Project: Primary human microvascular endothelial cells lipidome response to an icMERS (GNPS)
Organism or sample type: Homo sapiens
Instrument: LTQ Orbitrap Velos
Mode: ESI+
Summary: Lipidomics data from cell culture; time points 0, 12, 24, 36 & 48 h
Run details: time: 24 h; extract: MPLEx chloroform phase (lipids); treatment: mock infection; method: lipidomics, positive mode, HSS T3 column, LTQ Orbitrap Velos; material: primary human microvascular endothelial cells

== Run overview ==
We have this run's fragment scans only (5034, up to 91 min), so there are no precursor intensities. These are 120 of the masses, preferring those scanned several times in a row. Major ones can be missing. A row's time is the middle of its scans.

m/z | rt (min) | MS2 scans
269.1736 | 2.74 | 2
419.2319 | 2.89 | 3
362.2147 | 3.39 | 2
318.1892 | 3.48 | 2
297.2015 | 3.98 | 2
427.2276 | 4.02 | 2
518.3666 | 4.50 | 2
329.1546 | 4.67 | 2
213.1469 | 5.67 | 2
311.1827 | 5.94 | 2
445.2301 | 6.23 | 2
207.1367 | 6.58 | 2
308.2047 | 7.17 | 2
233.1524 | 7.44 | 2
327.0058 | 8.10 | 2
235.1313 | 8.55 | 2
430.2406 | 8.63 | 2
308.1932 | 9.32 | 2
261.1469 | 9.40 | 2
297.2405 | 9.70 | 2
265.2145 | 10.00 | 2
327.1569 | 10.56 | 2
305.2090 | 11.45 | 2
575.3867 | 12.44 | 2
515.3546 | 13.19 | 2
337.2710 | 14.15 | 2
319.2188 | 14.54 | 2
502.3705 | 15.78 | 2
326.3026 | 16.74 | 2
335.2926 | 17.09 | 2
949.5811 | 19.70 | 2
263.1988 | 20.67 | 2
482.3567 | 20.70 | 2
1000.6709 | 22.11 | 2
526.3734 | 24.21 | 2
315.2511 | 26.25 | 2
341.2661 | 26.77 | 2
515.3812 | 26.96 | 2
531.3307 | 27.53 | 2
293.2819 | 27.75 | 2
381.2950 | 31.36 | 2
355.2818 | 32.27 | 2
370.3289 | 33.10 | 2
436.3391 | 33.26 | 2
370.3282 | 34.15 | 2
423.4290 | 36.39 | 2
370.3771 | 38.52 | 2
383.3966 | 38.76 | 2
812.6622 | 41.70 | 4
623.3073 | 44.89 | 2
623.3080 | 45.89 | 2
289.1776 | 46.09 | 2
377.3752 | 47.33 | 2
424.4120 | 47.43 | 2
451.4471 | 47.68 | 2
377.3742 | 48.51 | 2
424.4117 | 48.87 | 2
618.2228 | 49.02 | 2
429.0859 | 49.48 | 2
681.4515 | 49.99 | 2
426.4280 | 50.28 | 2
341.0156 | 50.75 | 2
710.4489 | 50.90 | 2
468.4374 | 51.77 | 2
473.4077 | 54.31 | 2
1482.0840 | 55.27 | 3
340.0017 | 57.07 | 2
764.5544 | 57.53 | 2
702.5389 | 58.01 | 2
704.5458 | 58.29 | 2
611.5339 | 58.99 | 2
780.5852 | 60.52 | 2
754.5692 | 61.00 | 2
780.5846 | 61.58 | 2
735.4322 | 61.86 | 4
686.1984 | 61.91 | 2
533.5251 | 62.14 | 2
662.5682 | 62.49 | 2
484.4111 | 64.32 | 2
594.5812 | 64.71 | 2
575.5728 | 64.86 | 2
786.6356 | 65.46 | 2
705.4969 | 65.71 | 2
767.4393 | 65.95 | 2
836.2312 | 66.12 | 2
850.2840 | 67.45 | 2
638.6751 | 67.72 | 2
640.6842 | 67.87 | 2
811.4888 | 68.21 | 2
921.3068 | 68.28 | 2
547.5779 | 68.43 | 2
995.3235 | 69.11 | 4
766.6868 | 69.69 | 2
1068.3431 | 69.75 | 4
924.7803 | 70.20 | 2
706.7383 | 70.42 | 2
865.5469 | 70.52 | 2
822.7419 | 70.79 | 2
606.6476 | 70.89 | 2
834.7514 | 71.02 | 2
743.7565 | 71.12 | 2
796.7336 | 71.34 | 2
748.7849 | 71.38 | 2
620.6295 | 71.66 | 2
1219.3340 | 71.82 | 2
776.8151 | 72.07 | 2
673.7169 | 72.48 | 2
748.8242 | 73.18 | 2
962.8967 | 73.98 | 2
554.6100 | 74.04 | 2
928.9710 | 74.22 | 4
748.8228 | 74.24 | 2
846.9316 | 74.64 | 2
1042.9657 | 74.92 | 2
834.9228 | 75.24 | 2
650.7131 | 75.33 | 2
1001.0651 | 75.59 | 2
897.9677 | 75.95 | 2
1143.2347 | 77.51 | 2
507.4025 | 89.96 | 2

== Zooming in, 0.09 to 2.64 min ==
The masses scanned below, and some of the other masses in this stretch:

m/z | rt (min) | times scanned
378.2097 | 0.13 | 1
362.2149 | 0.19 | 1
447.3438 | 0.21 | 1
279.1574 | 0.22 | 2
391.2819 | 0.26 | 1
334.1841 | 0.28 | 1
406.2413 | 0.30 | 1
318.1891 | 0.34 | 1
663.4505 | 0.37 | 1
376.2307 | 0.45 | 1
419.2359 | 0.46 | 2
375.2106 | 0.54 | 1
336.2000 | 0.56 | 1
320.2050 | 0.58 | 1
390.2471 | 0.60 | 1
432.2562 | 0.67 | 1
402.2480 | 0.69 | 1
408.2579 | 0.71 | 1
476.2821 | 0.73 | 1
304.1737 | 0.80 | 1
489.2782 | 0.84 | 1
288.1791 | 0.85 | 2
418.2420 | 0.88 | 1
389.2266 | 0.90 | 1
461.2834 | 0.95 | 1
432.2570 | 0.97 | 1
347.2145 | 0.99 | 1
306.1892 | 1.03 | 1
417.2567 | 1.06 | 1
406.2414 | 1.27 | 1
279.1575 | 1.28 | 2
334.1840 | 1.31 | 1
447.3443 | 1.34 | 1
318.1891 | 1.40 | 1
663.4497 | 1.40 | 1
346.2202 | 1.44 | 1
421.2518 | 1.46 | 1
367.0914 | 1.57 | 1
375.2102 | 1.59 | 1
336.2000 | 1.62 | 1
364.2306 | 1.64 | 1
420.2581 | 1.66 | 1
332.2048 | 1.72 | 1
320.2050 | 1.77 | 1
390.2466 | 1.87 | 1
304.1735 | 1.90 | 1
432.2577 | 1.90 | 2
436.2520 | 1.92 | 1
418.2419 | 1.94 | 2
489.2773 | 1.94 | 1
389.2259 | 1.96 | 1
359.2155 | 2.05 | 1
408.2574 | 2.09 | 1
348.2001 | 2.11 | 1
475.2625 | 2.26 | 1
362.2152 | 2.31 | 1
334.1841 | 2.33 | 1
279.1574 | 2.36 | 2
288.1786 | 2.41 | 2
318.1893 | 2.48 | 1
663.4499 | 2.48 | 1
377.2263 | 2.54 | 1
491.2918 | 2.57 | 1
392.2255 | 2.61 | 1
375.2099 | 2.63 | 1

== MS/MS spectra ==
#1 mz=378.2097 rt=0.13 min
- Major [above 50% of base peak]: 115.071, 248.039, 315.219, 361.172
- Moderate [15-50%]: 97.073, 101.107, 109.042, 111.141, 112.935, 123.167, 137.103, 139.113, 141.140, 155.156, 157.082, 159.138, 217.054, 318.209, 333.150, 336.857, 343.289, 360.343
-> By mass alone: 101.107 C5H13N2+.

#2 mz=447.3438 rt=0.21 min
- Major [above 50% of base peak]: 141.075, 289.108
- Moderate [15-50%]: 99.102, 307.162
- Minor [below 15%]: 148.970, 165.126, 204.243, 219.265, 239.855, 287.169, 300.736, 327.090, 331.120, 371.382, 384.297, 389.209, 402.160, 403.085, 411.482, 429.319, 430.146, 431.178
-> Best ion formula, uncertain: C28H47O4+. This scan alone may not settle the call. Some main peaks are unassigned, so the spectrum may be mixed.

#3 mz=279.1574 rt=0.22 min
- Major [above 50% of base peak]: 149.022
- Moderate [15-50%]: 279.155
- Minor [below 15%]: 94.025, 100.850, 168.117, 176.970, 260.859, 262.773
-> C16H23O4+; most likely C16H22O4 as [M+H]+. No structure assigned. Confidence 0.95.
Peak assignments: m/z 279.155 precursor; m/z 149.022 C8H5O3+
Possible structures for C16H22O4 [M+H]+ (probability): Octyl hydrogen phthalate, CCCCCCCCOC(=O)c1ccccc1C(=O)O, p=0.21; Diisobutyl phthalate, CC(C)COC(=O)c1ccccc1C(=O)OCC(C)C, p=0.06; Dibutyl phthalate, CCCCOC(=O)c1ccccc1C(=O)OCCCC, p=0.05; 2-Methyl butyl propyl phthalate, CCCOC(=O)c1ccccc1C(=O)OCC(C)CC, p=0.03; not listed, p=0.65

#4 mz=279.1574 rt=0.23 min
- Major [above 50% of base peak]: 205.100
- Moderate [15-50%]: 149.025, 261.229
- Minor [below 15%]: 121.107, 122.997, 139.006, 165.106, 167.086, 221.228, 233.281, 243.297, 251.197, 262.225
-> Best ion formula, uncertain: C16H23O4+. This scan alone may not settle the call.

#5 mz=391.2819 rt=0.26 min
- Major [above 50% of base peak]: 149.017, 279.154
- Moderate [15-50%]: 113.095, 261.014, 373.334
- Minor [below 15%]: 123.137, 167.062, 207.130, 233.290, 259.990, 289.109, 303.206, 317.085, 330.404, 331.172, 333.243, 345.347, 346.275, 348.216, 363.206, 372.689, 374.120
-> Best ion formula, uncertain: C24H39O4+. Some main peaks are unassigned, so the spectrum may be mixed.

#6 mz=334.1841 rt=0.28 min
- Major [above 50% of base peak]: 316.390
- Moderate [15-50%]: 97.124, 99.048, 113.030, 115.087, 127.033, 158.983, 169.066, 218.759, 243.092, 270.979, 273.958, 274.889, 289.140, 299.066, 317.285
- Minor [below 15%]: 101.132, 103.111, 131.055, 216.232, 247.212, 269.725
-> By mass alone: 103.111 C6H15O+, 101.132 C7H17+.

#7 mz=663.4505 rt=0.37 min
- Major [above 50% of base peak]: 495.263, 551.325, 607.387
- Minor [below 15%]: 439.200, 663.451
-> [M+H]+ of C42H63O4P; probably Tris(2,4-di-tert-butylphenyl)phosphate, CC(C)(C)c1ccc(OP(=O)(Oc2ccc(C(C)(C)C)cc2C(C)(C)C)Oc2ccc(C(C)(C)C)cc2C(C)(C)C)c(C(C)(C)C)c1 or a near isomer. Confidence 0.75.
Peak assignments: m/z 663.451 precursor; m/z 607.387 C38H56O4P+; m/z 551.325 C34H48O4P+; m/z 495.263 C30H40O4P+; m/z 439.200 C26H32O4P+
Possible structures for C42H63O4P [M+H]+ (probability): Tris(2,4-di-tert-butylphenyl)phosphate, CC(C)(C)c1ccc(OP(=O)(Oc2ccc(C(C)(C)C)cc2C(C)(C)C)Oc2ccc(C(C)(C)C)cc2C(C)(C)C)c(C(C)(C)C)c1, p=0.40; tris(3,5-ditert-butylphenyl) phosphate, CC(C)(C)c1cc(OP(=O)(Oc2cc(C(C)(C)C)cc(C(C)(C)C)c2)Oc2cc(C(C)(C)C)cc(C(C)(C)C)c2)cc(C(C)(C)C)c1, p=0.04; not listed, p=0.56

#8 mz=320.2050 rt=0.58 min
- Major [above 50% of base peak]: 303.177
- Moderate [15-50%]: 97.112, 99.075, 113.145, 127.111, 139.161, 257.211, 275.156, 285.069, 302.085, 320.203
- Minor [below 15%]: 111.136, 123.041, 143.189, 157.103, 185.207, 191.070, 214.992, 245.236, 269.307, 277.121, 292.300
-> By mass alone: 127.111 C8H15O+.

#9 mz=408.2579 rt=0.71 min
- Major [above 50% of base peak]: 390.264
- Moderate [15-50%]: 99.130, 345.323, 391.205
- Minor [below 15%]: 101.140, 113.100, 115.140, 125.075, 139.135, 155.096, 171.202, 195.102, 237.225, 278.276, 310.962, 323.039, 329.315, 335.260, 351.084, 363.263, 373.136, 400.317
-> Not annotated.

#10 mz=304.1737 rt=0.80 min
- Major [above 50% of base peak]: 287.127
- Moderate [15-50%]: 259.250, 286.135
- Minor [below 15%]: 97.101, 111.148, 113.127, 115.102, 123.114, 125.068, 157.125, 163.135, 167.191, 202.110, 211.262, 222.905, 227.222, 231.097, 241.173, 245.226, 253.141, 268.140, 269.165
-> Best ion formula, uncertain: C14H26NO6+. This scan alone may not settle the call. Some main peaks are unassigned, so the spectrum may be mixed.

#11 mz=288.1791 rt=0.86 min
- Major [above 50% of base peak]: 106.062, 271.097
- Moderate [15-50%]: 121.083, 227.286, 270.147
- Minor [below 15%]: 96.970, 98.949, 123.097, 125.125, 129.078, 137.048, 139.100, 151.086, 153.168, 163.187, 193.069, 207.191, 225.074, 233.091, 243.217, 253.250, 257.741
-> Best ion formula, uncertain: C14H26NO5+. This scan alone may not settle the call. Some main peaks are unassigned, so the spectrum may be mixed.

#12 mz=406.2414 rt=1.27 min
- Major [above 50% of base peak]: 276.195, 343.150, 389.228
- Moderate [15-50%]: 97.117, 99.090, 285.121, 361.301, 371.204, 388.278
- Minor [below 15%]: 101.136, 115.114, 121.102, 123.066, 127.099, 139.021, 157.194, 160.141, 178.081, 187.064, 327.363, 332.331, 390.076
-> Precursor loses H2O + NH3 to 371.204. By mass alone: 157.194 C11H25+.

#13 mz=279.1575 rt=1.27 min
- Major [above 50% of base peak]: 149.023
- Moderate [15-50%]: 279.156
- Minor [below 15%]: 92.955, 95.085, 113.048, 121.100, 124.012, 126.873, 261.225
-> C16H23O4+; most likely C16H22O4 as [M+H]+. No structure assigned. Confidence 0.97.
Peak assignments: m/z 279.156 precursor; m/z 149.023 C8H5O3+; m/z 121.100 C9H13+; m/z 95.085 C7H11+

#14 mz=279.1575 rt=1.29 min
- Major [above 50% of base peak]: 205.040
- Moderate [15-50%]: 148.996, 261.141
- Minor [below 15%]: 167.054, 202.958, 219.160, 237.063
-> The ion is C16H23O4+. This scan alone may not settle the call. Some main peaks are unassigned, so the spectrum may be mixed.

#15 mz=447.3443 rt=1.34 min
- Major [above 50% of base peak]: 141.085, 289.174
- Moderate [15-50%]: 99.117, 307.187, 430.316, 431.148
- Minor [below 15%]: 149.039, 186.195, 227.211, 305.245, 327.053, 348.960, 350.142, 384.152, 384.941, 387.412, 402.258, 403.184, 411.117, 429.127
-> Best ion formula, uncertain: C28H47O4+. Some main peaks are unassigned, so the spectrum may be mixed.

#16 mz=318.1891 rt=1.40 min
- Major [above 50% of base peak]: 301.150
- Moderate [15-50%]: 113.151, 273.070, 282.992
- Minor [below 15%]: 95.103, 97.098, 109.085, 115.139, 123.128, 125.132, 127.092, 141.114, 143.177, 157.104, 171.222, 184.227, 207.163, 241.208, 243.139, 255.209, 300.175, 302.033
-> Best ion formula, uncertain: C15H28NO6+. This scan alone may not settle the call.

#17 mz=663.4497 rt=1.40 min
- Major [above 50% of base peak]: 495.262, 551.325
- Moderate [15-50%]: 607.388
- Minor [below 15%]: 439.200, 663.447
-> [M+H]+ of C42H63O4P; probably Tris(2,4-di-tert-butylphenyl)phosphate, CC(C)(C)c1ccc(OP(=O)(Oc2ccc(C(C)(C)C)cc2C(C)(C)C)Oc2ccc(C(C)(C)C)cc2C(C)(C)C)c(C(C)(C)C)c1 or a near isomer. Confidence 0.75.
Peak assignments: m/z 663.447 precursor; m/z 607.388 C38H56O4P+; m/z 551.325 C34H48O4P+; m/z 495.262 C30H40O4P+; m/z 439.200 C26H32O4P+
Possible structures for C42H63O4P [M+H]+ (probability): Tris(2,4-di-tert-butylphenyl)phosphate, CC(C)(C)c1ccc(OP(=O)(Oc2ccc(C(C)(C)C)cc2C(C)(C)C)Oc2ccc(C(C)(C)C)cc2C(C)(C)C)c(C(C)(C)C)c1, p=0.40; tris(3,5-ditert-butylphenyl) phosphate, CC(C)(C)c1cc(OP(=O)(Oc2cc(C(C)(C)C)cc(C(C)(C)C)c2)Oc2cc(C(C)(C)C)cc(C(C)(C)C)c2)cc(C(C)(C)C)c1, p=0.04; not listed, p=0.56

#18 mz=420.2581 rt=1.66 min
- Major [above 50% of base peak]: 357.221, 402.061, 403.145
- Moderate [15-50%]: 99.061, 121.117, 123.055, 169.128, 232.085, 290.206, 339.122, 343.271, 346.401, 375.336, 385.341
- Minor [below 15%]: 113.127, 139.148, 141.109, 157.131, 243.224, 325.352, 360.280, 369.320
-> By mass alone: 123.055 C6H7N2O+.

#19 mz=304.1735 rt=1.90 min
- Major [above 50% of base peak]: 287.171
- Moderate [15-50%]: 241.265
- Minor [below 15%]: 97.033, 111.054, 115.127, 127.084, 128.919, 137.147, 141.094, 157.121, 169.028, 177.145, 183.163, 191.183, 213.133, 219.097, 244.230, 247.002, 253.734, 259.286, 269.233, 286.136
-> By mass alone: 157.121 C9H17O2+, 111.054 C5H7N2O+.

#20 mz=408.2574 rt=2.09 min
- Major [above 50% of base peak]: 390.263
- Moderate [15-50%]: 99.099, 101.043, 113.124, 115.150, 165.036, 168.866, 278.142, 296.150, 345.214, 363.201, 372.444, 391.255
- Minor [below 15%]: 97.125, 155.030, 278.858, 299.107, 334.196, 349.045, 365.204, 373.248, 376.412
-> Precursor loses C2H7N to 363.201.

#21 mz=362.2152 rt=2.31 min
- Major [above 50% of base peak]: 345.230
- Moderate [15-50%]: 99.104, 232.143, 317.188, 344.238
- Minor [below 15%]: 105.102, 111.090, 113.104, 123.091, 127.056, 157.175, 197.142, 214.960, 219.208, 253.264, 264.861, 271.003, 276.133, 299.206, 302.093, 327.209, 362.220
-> By mass alone: 123.091 C7H11N2+, 105.102 C4H13N2O+.

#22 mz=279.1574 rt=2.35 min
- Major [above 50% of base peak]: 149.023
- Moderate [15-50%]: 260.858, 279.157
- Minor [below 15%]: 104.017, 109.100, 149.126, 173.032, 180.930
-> C16H23O4+; most likely C16H22O4 as [M+H]+. No structure assigned. Confidence 0.90. Likely class: Benzene and substituted derivatives.
Peak assignments: m/z 279.157 precursor; m/z 149.023 C8H5O3+; m/z 109.100 C8H13+
Possible structures for C16H22O4 [M+H]+ (probability): Dibutyl phthalate, CCCCOC(=O)c1ccccc1C(=O)OCCCC, p=0.26; Diisobutyl phthalate, CC(C)COC(=O)c1ccccc1C(=O)OCC(C)C, p=0.06; MEHP, CCCCC(CC)COC(=O)c1ccccc1C(=O)O, p=0.05; Octyl hydrogen phthalate, CCCCCCCCOC(=O)c1ccccc1C(=O)O, p=0.04; not listed, p=0.59

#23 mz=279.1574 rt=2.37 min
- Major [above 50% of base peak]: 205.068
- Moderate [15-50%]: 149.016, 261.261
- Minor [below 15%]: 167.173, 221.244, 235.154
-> The ion is C16H23O4+. This scan alone may not settle the call. Some main peaks are unassigned, so the spectrum may be mixed.

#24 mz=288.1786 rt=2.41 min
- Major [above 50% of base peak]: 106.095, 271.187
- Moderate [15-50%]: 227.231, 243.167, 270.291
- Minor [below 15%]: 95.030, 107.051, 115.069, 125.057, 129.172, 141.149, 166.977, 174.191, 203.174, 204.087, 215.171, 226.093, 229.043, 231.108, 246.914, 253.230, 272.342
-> Best ion formula, uncertain: C14H26NO5+. This scan alone may not settle the call. Some main peaks are unassigned, so the spectrum may be mixed.

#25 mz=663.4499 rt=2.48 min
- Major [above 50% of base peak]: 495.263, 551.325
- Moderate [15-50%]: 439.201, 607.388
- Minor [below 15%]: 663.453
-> [M+H]+ of C42H63O4P; probably Tris(2,4-di-tert-butylphenyl)phosphate, CC(C)(C)c1ccc(OP(=O)(Oc2ccc(C(C)(C)C)cc2C(C)(C)C)Oc2ccc(C(C)(C)C)cc2C(C)(C)C)c(C(C)(C)C)c1 or a near isomer. Confidence 0.75. Likely class: Organic phosphoric acids and derivatives.
Peak assignments: m/z 663.453 precursor; m/z 607.388 C38H56O4P+; m/z 551.325 C34H48O4P+; m/z 495.263 C30H40O4P+; m/z 439.201 C26H32O4P+
Possible structures for C42H63O4P [M+H]+ (probability): Tris(2,4-di-tert-butylphenyl)phosphate, CC(C)(C)c1ccc(OP(=O)(Oc2ccc(C(C)(C)C)cc2C(C)(C)C)Oc2ccc(C(C)(C)C)cc2C(C)(C)C)c(C(C)(C)C)c1, p=0.40; tris(3,5-ditert-butylphenyl) phosphate, CC(C)(C)c1cc(OP(=O)(Oc2cc(C(C)(C)C)cc(C(C)(C)C)c2)Oc2cc(C(C)(C)C)cc(C(C)(C)C)c2)cc(C(C)(C)C)c1, p=0.04; not listed, p=0.56

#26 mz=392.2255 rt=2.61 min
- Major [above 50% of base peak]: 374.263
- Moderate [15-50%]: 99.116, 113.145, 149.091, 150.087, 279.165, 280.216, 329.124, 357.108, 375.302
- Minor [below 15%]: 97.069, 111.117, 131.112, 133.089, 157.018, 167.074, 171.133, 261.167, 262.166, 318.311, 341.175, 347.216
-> By mass alone: 149.091 C5H13N2O3+, 111.117 C8H15+, 99.116 C7H15+.

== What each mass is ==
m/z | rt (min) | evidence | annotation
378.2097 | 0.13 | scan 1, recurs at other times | no label (perhaps background, or a peak's tail)
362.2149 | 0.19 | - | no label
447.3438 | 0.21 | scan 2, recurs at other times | tentatively C28H47O4+ (the spectrum may be mixed) (perhaps background, or a peak's tail)
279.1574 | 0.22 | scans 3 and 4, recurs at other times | probably C16H22O4 [M+H]+ (perhaps background, or a peak's tail)
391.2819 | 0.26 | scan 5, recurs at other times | tentatively C24H39O4+ (the spectrum may be mixed) (perhaps background, or a peak's tail)
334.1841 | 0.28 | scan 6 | no label
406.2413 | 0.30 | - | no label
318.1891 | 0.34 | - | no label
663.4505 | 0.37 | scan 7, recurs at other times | likely Tris(2,4-di-tert-butylphenyl)phosphate or an isomer, C42H63O4P [M+H]+, usually a lab contaminant (perhaps background, or a peak's tail)
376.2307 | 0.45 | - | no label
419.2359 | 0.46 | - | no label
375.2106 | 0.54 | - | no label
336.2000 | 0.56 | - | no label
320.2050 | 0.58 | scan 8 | no label
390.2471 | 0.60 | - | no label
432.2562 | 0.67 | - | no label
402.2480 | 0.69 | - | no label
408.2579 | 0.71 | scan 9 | no label
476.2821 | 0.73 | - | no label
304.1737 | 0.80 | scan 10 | tentatively C14H26NO6+ (the spectrum may be mixed)
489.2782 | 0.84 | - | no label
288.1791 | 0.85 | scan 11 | tentatively C14H26NO5+ (the spectrum may be mixed)
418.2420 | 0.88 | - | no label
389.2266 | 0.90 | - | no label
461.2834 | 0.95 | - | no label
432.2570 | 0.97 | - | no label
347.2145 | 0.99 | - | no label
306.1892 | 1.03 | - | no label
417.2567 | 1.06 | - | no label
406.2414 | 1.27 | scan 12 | no label
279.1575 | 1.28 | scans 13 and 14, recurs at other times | probably C16H22O4 [M+H]+ (perhaps background, or a peak's tail)
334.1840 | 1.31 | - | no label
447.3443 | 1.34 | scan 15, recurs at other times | tentatively C28H47O4+ (the spectrum may be mixed) (perhaps background, or a peak's tail)
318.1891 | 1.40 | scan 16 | tentatively C15H28NO6+
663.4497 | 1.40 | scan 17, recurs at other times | likely Tris(2,4-di-tert-butylphenyl)phosphate or an isomer, C42H63O4P [M+H]+, usually a lab contaminant (perhaps background, or a peak's tail)
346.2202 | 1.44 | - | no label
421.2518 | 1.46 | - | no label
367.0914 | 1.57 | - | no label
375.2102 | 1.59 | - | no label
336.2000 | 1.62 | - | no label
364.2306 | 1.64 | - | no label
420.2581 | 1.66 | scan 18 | no label
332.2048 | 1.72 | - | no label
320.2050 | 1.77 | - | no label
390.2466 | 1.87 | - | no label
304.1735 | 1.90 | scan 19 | no label
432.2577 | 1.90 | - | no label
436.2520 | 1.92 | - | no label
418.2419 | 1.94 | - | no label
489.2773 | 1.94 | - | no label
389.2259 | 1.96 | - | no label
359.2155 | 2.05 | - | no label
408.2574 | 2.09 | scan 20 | no label
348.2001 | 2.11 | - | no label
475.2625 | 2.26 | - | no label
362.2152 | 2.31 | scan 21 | no label
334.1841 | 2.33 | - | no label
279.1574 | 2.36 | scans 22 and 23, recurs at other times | probably C16H22O4 [M+H]+ (perhaps background, or a peak's tail)
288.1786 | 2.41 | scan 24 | tentatively C14H26NO5+ (the spectrum may be mixed)
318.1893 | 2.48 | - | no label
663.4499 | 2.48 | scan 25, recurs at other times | likely Tris(2,4-di-tert-butylphenyl)phosphate or an isomer, C42H63O4P [M+H]+, usually a lab contaminant (perhaps background, or a peak's tail)
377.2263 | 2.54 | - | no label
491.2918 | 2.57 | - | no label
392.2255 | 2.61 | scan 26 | no label
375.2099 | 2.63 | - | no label